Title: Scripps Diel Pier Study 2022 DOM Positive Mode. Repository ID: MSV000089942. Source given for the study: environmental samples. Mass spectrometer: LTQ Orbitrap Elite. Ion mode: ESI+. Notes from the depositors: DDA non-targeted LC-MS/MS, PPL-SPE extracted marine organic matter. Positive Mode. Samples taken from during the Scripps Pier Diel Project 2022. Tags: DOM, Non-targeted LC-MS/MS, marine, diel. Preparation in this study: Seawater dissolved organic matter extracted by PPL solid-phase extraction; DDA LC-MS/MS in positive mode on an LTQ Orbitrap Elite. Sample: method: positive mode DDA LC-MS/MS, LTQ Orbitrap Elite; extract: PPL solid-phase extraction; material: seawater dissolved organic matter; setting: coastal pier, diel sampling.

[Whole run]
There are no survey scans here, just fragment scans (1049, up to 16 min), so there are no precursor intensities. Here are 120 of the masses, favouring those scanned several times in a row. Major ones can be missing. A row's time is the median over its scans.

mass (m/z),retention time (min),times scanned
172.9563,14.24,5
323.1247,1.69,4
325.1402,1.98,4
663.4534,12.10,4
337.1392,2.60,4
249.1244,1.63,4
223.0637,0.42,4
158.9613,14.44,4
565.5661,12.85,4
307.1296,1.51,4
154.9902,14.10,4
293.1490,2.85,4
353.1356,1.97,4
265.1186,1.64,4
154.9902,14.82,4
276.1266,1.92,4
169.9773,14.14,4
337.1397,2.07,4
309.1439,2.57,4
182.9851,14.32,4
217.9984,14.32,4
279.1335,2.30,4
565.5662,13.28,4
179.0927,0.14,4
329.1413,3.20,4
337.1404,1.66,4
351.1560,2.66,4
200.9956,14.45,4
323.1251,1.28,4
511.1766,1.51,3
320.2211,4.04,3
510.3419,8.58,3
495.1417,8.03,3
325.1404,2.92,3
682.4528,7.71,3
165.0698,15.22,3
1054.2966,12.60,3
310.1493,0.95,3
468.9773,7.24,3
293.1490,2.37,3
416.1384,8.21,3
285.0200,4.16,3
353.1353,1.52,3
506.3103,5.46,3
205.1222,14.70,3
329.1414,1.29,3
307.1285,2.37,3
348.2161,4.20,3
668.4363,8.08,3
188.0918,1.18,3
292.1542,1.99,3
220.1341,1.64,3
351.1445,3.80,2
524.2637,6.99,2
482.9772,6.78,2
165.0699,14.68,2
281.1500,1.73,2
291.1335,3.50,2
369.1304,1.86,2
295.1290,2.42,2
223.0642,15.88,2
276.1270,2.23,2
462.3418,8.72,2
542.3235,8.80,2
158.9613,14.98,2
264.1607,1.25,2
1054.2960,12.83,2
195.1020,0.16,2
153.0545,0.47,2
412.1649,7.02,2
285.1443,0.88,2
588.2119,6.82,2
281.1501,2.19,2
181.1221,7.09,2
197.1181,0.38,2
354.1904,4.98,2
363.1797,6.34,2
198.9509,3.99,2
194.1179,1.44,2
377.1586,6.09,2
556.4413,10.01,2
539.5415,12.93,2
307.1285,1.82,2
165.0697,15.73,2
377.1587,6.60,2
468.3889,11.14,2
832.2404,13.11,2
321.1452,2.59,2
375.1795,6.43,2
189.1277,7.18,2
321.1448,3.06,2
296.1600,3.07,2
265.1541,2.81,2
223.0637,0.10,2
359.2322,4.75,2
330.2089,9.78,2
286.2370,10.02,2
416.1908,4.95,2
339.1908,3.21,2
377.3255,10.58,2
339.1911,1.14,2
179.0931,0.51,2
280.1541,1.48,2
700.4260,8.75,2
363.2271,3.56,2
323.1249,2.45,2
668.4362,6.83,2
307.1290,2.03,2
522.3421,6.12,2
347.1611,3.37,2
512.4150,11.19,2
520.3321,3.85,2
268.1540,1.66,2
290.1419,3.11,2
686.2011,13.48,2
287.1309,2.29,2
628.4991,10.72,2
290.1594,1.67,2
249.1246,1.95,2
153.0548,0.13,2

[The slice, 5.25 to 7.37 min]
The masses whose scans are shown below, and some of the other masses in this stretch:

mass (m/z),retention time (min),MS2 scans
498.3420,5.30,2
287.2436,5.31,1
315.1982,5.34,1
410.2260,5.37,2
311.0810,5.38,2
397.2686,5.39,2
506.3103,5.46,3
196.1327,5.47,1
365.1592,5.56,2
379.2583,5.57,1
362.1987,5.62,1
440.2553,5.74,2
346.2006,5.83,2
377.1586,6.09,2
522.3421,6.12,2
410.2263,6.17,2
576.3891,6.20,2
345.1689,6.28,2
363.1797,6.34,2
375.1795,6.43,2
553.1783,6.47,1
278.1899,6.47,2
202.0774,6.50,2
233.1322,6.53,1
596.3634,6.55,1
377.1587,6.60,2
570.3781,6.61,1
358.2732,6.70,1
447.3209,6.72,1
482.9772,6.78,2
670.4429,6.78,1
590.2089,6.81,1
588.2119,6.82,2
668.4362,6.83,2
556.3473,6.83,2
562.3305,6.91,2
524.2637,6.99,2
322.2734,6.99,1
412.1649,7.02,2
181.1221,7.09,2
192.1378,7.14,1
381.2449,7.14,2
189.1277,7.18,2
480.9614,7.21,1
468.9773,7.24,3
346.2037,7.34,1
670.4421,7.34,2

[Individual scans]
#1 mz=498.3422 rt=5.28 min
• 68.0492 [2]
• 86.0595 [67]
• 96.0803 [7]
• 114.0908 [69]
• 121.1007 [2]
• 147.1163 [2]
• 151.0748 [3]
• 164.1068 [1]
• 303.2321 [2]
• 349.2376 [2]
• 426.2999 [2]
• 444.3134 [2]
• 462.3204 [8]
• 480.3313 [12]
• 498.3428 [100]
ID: Formula C27H47NO7 ([M+H]+), rings plus double bonds: 5. No structure assigned.
Peak assignments:
- 86.0595 C4H8NO+
- 96.0803 C6H10N+
- 114.0908 C6H12NO+
- 462.3204 C27H44NO5+ loss of 2 H2O
- 480.3313 C27H46NO6+ loss of H2O
- 498.3428 C27H48NO7+ (precursor)

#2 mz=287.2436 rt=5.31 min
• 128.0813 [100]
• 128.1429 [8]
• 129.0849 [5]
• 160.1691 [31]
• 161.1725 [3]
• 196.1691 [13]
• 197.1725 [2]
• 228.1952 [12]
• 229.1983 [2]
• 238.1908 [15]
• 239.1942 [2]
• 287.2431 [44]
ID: Ion C14H31N4O2+, likely [M+H]+ of C14H30N4O2; structure open. Confidence 0.95.
Peak assignments:
- 128.0813 C5H10N3O+
- 128.1429 C8H18N+
- 160.1691 C9H22NO+
- 196.1691 C12H22NO+ loss of C2H9N3O
- 228.1952 C13H26NO2+ loss of CH5N3
- 238.1908 C13H24N3O+
- 287.2431 C14H31N4O2+ (precursor)

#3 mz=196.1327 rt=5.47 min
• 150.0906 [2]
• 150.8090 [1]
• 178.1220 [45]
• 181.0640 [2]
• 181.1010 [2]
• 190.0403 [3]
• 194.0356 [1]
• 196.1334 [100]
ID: Composition C11H18NO2+; not identified further. Confidence 1.00.
Peak assignments:
- 178.1220 C11H16NO+ loss of H2O
- 196.1334 C11H18NO2+ (precursor)

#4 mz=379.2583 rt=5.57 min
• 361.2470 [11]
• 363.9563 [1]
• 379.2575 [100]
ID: Ion formula probably C21H35N2O4+. Confidence 0.89.
Peak assignments:
- 361.2470 C21H33N2O3+ loss of H2O
- 379.2575 C21H35N2O4+ (precursor)

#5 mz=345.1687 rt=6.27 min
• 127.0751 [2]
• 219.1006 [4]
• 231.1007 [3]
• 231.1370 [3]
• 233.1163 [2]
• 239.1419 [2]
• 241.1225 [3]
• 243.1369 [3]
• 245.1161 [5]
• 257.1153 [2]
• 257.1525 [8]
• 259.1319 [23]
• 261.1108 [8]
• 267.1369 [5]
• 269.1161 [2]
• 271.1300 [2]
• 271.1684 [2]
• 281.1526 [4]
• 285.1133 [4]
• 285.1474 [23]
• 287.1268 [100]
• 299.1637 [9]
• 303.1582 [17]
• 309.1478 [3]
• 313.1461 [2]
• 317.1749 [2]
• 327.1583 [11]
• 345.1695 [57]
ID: Composition C20H25O5+; not identified further. Confidence 1.00.
Peak assignments:
- 245.1161 C15H17O3+
- 257.1525 C17H21O2+ loss of C3H4O3
- 259.1319 C16H19O3+ loss of C4H6O2
- 261.1108 C15H17O4+ loss of C5H8O
- 267.1369 C18H19O2+ loss of C2H6O3
- 285.1474 C18H21O3+ loss of C2H4O2
- 287.1268 C17H19O4+ loss of C3H6O
- 299.1637 C19H23O3+ loss of CH2O2
- 303.1582 C18H23O4+ loss of C2H2O
- 327.1583 C20H23O4+ loss of H2O
- 345.1695 C20H25O5+ (precursor)

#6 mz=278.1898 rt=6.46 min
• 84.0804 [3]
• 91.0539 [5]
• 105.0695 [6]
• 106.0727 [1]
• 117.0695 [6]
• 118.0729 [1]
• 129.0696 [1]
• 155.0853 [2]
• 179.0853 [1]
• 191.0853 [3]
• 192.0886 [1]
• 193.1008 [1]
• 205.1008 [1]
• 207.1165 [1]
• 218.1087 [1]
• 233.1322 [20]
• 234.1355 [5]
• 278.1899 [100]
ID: Composition C20H24N+; not identified further. Confidence 1.00. Class: Dibenzocycloheptenes.
Peak assignments:
- 84.0804 C5H10N+
- 91.0539 C7H7+
- 105.0695 C8H9+
- 117.0695 C9H9+
- 155.0853 C12H11+
- 179.0853 C14H11+ loss of C6H13N
- 191.0853 C15H11+ loss of C5H13N
- 205.1008 C16H13+ loss of C4H11N
- 207.1165 C16H15+ loss of C4H9N
- 233.1322 C18H17+ loss of C2H7N
- 278.1899 C20H24N+ (precursor)

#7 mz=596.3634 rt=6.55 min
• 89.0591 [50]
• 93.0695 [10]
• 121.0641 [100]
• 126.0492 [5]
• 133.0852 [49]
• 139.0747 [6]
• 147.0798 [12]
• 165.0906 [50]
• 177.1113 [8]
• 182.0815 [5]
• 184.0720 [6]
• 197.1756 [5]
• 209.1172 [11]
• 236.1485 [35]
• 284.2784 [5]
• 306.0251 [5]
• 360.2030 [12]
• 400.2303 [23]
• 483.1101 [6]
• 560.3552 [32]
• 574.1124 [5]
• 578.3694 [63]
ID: Composition C28H54NO12+; not identified further. Confidence 0.94. Class: Phenol ethers.
Peak assignments:
- 89.0591 C4H9O2+
- 93.0695 C7H9+
- 121.0641 C8H9O+
- 133.0852 C6H13O3+
- 139.0747 C8H11O2+
- 147.0798 C10H11O+
- 165.0906 C10H13O2+
- 177.1113 C8H17O4+
- 209.1172 C12H17O3+
- 236.1485 C10H22NO5+

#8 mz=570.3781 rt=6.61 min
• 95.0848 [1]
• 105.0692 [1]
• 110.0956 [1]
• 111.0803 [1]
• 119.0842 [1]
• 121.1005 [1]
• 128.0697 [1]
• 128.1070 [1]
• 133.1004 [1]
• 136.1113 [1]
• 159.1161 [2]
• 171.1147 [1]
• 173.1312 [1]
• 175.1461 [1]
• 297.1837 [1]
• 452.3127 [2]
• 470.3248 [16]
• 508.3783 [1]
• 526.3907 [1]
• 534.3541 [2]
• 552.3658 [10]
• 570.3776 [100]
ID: Composition C34H52NO6+; not identified further. Confidence 0.93.
Peak assignments:
- 95.0848 C7H11+
- 105.0692 C8H9+
- 110.0956 C7H12N+
- 111.0803 C7H11O+
- 119.0842 C9H11+
- 128.0697 C6H10NO2+
- 128.1070 C7H14NO+
- 136.1113 C9H14N+
- 159.1161 C12H15+
- 173.1312 C13H17+
- 452.3127 C26H44O6+•
- 470.3248 C29H44NO4+
- 534.3541 C34H48NO4+ loss of 2 H2O
- 552.3658 C34H50NO5+ loss of H2O
- 570.3776 C34H52NO6+ (precursor)

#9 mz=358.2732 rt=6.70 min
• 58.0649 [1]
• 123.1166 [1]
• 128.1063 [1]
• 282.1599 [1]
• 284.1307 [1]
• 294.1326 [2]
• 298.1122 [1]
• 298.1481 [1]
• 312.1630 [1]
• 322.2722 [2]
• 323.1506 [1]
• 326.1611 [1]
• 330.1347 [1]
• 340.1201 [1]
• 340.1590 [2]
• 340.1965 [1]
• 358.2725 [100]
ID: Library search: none. No formula scored well. Small ions: 128.1063 C7H14NO+, 123.1166 C9H15+, 58.0649 C3H8N+.

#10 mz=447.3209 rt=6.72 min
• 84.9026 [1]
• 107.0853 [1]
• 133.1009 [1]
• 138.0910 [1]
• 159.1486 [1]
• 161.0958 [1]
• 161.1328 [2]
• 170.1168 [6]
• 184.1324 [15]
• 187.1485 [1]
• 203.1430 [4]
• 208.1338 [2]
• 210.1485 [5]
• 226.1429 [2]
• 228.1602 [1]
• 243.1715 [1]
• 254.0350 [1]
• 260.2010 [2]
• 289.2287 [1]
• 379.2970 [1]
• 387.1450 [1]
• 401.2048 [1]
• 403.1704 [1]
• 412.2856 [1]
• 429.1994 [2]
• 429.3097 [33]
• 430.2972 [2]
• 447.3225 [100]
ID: Composition C26H43N2O4+; not identified further. Confidence 1.00.
Structure candidates for C26H42N2O4 [M+H]+, most likely first:
- CC(C=CC1CC2(CO2)CC(CN)O1)=CCC1OC(C)C(NC(=O)C=CC(C)C)CC1C: 23%
- CC1=NC2CCCCCCCC(=O)OC3CCC(CCCCCC(=O)OC1CC2)N=C3C (in silico): 3%
- none of these: 74%
Peak assignments:
- 161.1328 C12H17+
- 170.1168 C9H16NO2+
- 184.1324 C10H18NO2+
- 203.1430 C14H19O+
- 210.1485 C12H20NO2+
- 226.1429 C12H20NO3+
- 429.3097 C26H41N2O3+ loss of H2O
- 447.3225 C26H43N2O4+ (precursor)

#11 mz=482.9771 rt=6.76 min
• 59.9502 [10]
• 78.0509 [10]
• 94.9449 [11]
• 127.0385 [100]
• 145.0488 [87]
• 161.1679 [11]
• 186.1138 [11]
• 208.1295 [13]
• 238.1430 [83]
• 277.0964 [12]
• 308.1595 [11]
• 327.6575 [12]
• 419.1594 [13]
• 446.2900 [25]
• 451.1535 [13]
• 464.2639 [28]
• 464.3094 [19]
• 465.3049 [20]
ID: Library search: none. No formula scored well. Small ions: 145.0488 C6H9O4+, 127.0385 C6H7O3+.

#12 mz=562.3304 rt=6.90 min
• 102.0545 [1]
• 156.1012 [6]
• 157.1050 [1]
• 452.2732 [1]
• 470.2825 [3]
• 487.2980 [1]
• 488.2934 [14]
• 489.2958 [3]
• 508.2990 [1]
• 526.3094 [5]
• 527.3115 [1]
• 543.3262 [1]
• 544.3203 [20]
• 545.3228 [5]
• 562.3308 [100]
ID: Formula only (level 4): ion C38H44NO3+; adduct uncertain.
Peak assignments:
- 156.1012 C8H14NO2+
- 470.2825 C35H36N+ loss of C3H8O3
- 487.2980 C36H39O+ loss of C2H5NO2
- 488.2934 C35H38NO+ loss of C3H6O2
- 508.2990 C38H38N+ loss of 3 H2O
- 526.3094 C38H40NO+ loss of 2 H2O
- 544.3203 C38H42NO2+ loss of H2O
- 562.3308 C38H44NO3+ (precursor)

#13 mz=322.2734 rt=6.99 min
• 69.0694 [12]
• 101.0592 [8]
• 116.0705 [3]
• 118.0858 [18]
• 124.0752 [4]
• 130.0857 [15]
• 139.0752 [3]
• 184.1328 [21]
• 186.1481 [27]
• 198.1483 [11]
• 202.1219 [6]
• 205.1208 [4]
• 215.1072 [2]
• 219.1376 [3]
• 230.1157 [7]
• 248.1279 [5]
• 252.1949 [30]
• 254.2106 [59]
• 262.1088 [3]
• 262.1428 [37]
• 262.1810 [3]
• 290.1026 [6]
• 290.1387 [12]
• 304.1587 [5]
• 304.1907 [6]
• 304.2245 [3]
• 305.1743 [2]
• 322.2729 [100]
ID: Composition C20H36NO2+; not identified further. Confidence 1.00.
Peak assignments:
- 69.0694 C5H9+
- 101.0592 C5H9O2+
- 116.0705 C5H10NO2+
- 118.0858 C5H12NO2+
- 124.0752 C7H10NO+
- 130.0857 C6H12NO2+
- 139.0752 C8H11O2+
- 184.1328 C10H18NO2+
- 186.1481 C10H20NO2+
- 198.1483 C11H20NO2+
- 252.1949 C15H26NO2+ loss of C5H10
- 254.2106 C15H28NO2+ loss of C5H8
- 322.2729 C20H36NO2+ (precursor)

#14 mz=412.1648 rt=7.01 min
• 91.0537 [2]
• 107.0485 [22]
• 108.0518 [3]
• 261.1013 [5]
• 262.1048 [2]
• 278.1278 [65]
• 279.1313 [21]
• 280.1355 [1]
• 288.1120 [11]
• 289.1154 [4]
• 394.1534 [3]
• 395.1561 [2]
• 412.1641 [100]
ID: Putatively Coelenteramide (C25H21N3O3, [M+H]+): O=C(Cc1ccc(O)cc1)Nc1ncc(-c2ccc(O)cc2)nc1Cc1ccccc1. Belongs to Benzenoids > Benzene and substituted derivatives.
Peak assignments:
- 91.0537 C7H7+ benzyl/tropylium
- 107.0485 C7H7O+ hydroxybenzyl
- 261.1013 C17H13N2O+ from *c1ncc(-c2ccc(O)cc2)nc1Cc1ccccc1
- 278.1278 C17H16N3O+ from *Nc1ncc(-c2ccc(O)cc2)nc1Cc1ccccc1
- 288.1120 C18H14N3O+
- 394.1534 C25H20N3O2+ loss of H2O
- 412.1641 C25H22N3O3+ (precursor)

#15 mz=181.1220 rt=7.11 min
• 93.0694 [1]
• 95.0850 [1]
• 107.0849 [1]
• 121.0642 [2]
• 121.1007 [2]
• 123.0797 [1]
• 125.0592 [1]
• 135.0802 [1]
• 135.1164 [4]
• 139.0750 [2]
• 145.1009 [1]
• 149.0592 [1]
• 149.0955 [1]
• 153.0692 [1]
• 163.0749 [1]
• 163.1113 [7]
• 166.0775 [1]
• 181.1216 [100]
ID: Composition C11H17O2+; not identified further. Confidence 1.00.
Structure candidates for C11H16O2 [M+H]+, most likely first:
- Dihydroactinidiolide, CC1(C)CCCC2(C)OC(=O)C=C12: 44%
- 4,4-dimethyl-2-(2-oxopropyl)cyclohex-2-en-1-one, CC(=O)CC1=CC(C)(C)CCC1=O: 3%
- none of these: 53%
Peak assignments:
- 93.0694 C7H9+ loss of C4H8O2
- 95.0850 C7H11+ loss of C4H6O2
- 107.0849 C8H11+ loss of C3H6O2
- 121.0642 C8H9O+ loss of C3H8O
- 121.1007 C9H13+ loss of C2H4O2
- 123.0797 C8H11O+ loss of C3H6O
- 125.0592 C7H9O2+ loss of C4H8
- 135.0802 C9H11O+ loss of C2H6O
- 135.1164 C10H15+ loss of CH2O2
- 139.0750 C8H11O2+ loss of C3H6
- 145.1009 C11H13+ loss of 2 H2O
- 149.0955 C10H13O+ loss of CH4O
- 163.1113 C11H15O+ loss of H2O
- 181.1216 C11H17O2+ (precursor)

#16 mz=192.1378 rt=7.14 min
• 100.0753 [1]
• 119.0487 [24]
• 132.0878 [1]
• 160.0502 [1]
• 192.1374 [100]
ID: Composition C12H18NO+; not identified further. Confidence 1.00. Class: Benzene and substituted derivatives.
Peak assignments:
- 100.0753 C5H10NO+ loss of C7H8
- 119.0487 C8H7O+ loss of C4H11N
- 192.1374 C12H18NO+ (precursor)

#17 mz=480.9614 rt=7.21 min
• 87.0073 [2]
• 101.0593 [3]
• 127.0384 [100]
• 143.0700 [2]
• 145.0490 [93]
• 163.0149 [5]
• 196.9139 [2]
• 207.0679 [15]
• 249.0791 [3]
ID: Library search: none. No formula scored well. Small ions: 145.0490 C6H9O4+, 127.0384 C6H7O3+.

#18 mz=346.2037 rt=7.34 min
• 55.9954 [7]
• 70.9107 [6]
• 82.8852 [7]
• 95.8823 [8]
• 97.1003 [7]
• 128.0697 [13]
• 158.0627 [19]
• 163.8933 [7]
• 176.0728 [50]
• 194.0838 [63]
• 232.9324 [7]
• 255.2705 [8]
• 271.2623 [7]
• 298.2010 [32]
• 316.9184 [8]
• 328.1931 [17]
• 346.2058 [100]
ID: Ion formula probably C17H32NO4S+. This scan alone may not settle the call. Confidence 0.85.
Peak assignments:
- 97.1003 C7H13+
- 128.0697 C6H10NO2+
- 158.0627 C7H12NOS+
- 176.0728 C7H14NO2S+
- 194.0838 C7H16NO3S+
- 298.2010 C16H28NO4+ loss of CH4S
- 328.1931 C17H30NO3S+ loss of H2O
- 346.2058 C17H32NO4S+ (precursor)

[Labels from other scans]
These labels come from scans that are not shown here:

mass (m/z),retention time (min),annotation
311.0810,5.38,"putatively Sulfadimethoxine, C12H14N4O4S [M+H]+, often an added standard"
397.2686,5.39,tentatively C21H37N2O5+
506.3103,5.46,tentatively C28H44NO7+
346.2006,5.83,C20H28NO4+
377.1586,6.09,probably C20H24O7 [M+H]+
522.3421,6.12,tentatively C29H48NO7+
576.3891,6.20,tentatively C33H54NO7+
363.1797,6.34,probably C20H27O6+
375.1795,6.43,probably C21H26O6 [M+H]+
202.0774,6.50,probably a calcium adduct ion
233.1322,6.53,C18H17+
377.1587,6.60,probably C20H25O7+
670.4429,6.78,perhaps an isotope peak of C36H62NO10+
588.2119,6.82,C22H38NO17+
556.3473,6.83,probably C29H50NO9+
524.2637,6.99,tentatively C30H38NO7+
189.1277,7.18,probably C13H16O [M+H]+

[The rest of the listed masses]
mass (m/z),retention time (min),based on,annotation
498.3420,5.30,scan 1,probably C27H47NO7 [M+H]+
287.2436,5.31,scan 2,probably C14H30N4O2 [M+H]+
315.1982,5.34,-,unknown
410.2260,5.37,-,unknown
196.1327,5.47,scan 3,C11H18NO2+
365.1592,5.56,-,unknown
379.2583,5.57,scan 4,tentatively C21H35N2O4+
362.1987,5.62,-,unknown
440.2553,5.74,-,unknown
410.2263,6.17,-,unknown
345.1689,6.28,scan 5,C20H25O5+
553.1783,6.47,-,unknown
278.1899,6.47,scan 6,C20H24N+
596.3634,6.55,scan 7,C28H54NO12+
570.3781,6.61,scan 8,C34H52NO6+
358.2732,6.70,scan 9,unknown
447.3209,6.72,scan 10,C26H43N2O4+
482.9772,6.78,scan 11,unknown
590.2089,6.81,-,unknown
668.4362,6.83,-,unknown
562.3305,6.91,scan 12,C38H44NO3+
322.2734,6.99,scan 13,C20H36NO2+
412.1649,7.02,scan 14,"putatively Coelenteramide, C25H21N3O3 [M+H]+"
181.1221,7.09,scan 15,C11H17O2+
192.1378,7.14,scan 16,C12H18NO+
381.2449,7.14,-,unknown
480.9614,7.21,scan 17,unknown
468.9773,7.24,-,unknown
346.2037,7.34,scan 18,tentatively C17H32NO4S+
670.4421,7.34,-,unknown